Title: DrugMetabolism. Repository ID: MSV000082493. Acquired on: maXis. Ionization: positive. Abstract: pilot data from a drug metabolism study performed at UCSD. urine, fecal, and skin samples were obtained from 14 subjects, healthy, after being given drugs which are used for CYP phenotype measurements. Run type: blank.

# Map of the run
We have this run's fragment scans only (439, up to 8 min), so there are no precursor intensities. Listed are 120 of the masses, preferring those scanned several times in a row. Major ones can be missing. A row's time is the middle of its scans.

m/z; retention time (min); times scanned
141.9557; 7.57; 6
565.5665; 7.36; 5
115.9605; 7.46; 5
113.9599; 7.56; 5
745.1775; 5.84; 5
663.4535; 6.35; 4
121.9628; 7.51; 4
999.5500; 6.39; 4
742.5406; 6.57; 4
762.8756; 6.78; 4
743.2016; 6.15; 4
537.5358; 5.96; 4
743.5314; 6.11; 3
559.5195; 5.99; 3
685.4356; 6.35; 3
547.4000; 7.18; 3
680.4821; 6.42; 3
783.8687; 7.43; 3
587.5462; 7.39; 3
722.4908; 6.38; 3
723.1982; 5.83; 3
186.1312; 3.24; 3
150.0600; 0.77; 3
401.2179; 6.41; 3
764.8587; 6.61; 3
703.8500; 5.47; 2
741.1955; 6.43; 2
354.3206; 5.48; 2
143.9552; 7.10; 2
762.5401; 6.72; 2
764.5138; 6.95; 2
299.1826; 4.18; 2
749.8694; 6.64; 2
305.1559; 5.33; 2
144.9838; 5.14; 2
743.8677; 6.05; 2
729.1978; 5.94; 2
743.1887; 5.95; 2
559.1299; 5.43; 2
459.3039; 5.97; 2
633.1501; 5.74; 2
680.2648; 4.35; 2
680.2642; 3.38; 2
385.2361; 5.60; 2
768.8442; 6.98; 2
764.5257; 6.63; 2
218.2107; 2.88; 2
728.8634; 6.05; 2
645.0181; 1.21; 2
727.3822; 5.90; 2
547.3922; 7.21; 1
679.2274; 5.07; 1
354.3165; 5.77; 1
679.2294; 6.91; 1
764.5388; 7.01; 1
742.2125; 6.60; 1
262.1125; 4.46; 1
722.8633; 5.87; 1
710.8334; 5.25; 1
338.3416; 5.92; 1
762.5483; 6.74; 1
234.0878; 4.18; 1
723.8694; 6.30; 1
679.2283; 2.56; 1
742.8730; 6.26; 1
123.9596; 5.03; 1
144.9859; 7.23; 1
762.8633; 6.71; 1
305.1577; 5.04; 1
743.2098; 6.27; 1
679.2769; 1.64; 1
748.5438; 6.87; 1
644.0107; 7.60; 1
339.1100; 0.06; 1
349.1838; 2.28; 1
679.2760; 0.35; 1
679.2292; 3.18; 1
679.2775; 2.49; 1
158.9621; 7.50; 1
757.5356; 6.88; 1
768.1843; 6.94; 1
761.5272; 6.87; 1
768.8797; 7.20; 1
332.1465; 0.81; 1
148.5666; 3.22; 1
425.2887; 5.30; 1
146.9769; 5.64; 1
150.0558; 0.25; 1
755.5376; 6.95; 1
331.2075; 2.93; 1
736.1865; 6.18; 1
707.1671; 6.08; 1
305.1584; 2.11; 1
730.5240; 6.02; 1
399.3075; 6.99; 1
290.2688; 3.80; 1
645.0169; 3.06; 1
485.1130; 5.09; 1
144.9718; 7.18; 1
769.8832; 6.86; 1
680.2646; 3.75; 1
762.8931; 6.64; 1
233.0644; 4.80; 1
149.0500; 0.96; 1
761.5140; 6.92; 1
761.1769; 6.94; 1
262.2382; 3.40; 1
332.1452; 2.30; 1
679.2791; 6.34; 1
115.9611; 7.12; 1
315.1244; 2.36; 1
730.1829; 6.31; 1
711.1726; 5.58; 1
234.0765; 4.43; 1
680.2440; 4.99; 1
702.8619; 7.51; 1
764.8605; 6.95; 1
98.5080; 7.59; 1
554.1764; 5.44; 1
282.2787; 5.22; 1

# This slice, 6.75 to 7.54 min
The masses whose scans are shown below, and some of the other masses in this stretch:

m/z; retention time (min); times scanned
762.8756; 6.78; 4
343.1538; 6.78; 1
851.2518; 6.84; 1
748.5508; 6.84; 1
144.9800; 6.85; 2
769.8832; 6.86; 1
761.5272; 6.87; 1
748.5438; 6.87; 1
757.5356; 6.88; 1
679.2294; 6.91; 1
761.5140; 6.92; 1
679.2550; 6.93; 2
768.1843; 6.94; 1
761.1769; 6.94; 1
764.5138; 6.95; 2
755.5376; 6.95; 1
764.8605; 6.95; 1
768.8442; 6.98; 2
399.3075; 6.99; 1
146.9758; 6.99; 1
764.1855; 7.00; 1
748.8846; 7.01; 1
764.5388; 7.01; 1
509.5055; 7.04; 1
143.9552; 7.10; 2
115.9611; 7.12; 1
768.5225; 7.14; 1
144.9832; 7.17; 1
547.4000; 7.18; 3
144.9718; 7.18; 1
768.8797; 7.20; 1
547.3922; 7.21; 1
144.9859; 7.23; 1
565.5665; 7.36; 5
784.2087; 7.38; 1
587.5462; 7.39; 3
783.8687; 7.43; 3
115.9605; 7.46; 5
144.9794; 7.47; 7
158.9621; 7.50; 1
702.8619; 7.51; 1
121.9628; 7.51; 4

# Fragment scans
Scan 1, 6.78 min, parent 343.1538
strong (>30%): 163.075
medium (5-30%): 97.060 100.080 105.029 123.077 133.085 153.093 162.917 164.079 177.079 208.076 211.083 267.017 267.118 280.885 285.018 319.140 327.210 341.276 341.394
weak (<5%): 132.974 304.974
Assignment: [M+H]+ of C20H22O5; best candidate, uncertain: Di(propylene glycol) dibenzoate, CC(COCC(C)OC(=O)c1ccccc1)OC(=O)c1ccccc1.
Peak assignments:
- 163.075 C10H11O2+
Structure candidates for C20H22O5 [M+H]+, most likely first:
- Di(propylene glycol) dibenzoate, CC(COCC(C)OC(=O)c1ccccc1)OC(=O)c1ccccc1, p=0.59
- 2-(2-benzoyloxypropoxy)propyl benzoate, CC(COC(=O)c1ccccc1)OCC(C)OC(=O)c1ccccc1, p=0.08
- 3-(3-benzoyloxypropoxy)propyl benzoate, O=C(OCCCOCCCOC(=O)c1ccccc1)c1ccccc1, p=0.07
- none of these, p=0.26

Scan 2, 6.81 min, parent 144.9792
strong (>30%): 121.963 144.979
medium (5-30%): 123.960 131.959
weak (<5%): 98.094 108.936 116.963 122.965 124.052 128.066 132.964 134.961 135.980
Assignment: Reads as inorganic or metal-containing ion.

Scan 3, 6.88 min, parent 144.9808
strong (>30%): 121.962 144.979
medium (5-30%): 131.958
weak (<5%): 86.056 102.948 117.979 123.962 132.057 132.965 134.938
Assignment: Reads as inorganic or metal-containing ion.

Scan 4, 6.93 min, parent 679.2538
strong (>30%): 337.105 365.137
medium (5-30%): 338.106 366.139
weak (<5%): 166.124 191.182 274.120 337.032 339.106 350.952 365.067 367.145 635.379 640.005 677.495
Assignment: Candidate ion formulas, none certain: C40H39O10+ 0.18.

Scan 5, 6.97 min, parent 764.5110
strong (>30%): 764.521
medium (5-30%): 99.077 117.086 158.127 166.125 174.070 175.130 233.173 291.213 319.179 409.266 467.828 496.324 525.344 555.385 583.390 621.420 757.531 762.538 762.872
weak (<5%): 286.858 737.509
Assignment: Best ion formula, uncertain: C41H76NNaO8P+. This scan alone may not settle the call.

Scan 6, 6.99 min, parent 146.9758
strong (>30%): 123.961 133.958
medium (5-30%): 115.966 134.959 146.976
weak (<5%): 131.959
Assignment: Reads as inorganic or metal-containing ion. This scan alone may not settle the call.

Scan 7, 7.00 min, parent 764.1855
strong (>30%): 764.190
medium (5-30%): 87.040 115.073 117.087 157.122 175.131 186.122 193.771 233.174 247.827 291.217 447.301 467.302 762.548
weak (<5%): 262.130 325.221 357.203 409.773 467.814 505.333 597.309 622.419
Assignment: Unassigned.

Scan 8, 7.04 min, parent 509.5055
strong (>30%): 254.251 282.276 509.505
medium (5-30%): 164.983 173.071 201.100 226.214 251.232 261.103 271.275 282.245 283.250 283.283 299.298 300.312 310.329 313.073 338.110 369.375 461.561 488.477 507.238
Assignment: Composition C32H65N2O2+; not identified further. This scan alone may not settle the call.

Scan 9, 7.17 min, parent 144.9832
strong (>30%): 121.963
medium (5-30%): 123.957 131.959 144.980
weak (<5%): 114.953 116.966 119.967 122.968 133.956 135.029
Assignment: Reads as inorganic or metal-containing ion.

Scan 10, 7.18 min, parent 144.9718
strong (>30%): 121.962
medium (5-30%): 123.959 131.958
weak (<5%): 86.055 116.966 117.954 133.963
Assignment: Reads as inorganic or metal-containing ion. This scan alone may not settle the call.

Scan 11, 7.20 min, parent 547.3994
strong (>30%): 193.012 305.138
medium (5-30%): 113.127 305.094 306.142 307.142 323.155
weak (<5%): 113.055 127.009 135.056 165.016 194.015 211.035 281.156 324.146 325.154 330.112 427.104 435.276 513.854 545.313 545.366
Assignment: Likely formula C33H54O6 ([M+H]+, ion C33H55O6+). This scan alone may not settle the call.
Peak assignments:
- 305.138 C17H21O5+
- 193.012 C9H5O5+
Structure candidates for C33H54O6 [M+H]+, most likely first:
- Tris(2-ethylhexyl)trimellitate, CCCCC(CC)COC(=O)c1ccc(C(=O)OCC(CC)CCCC)c(C(=O)OCC(CC)CCCC)c1, p=0.28
- trioctyl benzene-1,2,4-tricarboxylate, CCCCCCCCOC(=O)c1ccc(C(=O)OCCCCCCCC)c(C(=O)OCCCCCCCC)c1, p=0.16
- trioctan-2-yl benzene-1,2,4-tricarboxylate, CCCCCCC(C)OC(=O)c1ccc(C(=O)OC(C)CCCCCC)c(C(=O)OC(C)CCCCCC)c1, p=0.03
- none of these, p=0.53

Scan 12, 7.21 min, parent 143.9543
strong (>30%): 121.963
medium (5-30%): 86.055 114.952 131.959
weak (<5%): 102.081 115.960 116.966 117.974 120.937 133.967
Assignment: Reads as inorganic or metal-containing ion.

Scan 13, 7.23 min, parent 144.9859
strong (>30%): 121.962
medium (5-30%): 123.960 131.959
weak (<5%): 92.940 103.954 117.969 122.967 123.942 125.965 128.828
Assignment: Reads as inorganic or metal-containing ion.

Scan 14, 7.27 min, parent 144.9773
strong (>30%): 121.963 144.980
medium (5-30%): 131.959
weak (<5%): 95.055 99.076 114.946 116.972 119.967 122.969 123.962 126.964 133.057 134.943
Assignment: Reads as inorganic or metal-containing ion.

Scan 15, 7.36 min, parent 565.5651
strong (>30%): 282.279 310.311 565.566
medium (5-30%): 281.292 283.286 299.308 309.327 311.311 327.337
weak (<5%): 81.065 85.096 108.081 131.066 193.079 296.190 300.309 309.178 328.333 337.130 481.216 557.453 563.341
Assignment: [M+H]+ of C36H72N2O2; probably N-[2-(hexadecanoylamino)ethyl]octadecanamide, CCCCCCCCCCCCCCCCCC(=O)NCCNC(=O)CCCCCCCCCCCCCCC or a near isomer.
Peak assignments:
- 565.566 C36H73N2O2+ (precursor)
- 327.337 C20H43N2O+
- 310.311 C20H40NO+
- 309.327 C20H41N2+
- 282.279 C18H36NO+
- 281.292 C18H37N2+

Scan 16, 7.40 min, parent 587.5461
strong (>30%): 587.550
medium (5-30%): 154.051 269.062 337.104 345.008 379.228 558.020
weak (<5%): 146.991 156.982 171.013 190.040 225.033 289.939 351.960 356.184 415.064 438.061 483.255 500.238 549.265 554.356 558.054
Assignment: Appears at about the same time as scan 15, and the two masses fit one molecule, C36H72N2O2, as [M+H]+ there and [M+Na]+ here. The ion is then C36H72N2NaO2+.

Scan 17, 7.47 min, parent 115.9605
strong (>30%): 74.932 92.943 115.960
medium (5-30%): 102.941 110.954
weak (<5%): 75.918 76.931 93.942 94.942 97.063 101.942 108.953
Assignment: Reads as inorganic or metal-containing ion.

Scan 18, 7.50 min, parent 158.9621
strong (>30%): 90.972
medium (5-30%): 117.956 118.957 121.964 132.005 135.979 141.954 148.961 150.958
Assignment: Reads as salt cluster ion.

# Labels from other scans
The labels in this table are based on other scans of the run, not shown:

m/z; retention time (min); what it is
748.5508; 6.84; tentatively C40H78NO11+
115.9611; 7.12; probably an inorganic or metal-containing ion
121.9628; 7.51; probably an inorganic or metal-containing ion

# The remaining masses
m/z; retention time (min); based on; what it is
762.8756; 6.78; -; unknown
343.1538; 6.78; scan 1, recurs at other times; tentatively Di(propylene glycol) dibenzoate, C20H22O5 [M+H]+, usually a lab contaminant (perhaps background, or a peak's tail)
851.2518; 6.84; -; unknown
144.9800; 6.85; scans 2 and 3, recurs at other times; probably an inorganic or metal-containing ion (perhaps background, or a peak's tail)
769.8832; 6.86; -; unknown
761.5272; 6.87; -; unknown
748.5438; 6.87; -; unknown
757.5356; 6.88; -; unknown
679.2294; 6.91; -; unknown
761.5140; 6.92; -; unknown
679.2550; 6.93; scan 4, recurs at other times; unknown (perhaps background, or a peak's tail)
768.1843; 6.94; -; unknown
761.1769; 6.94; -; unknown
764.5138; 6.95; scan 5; tentatively C41H76NNaO8P+
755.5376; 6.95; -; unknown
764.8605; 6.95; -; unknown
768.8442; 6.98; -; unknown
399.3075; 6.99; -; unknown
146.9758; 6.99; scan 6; probably an inorganic or metal-containing ion
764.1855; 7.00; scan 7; unknown
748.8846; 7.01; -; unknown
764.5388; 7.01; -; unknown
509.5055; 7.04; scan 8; probably C32H65N2O2+
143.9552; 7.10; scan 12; probably an inorganic or metal-containing ion
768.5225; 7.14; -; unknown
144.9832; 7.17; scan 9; probably an inorganic or metal-containing ion
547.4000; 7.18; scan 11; probably C33H54O6 [M+H]+
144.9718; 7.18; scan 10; probably an inorganic or metal-containing ion
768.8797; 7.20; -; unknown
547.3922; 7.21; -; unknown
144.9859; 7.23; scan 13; probably an inorganic or metal-containing ion
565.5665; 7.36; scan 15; likely N-[2-(hexadecanoylamino)ethyl]octadecanamide or an isomer, C36H72N2O2 [M+H]+, usually a lab contaminant
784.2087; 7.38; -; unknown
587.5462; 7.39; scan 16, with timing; probably [M+Na]+ of the molecule that gives 565.5665 (likely N-[2-(hexadecanoylamino)ethyl]octadecanamide or an isomer), usually a lab contaminant
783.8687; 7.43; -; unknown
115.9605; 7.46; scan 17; probably an inorganic or metal-containing ion
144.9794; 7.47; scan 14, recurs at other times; probably an inorganic or metal-containing ion (perhaps background, or a peak's tail)
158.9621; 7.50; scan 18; probably a salt cluster ion
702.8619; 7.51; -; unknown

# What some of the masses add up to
- At 7.36 min, 2 masses probably come from one molecule, likely N-[2-(hexadecanoylamino)ethyl]octadecanamide or an isomer (C36H72N2O2), usually a lab contaminant: 565.5665 [M+H]+ and 587.5462 [M+Na]+.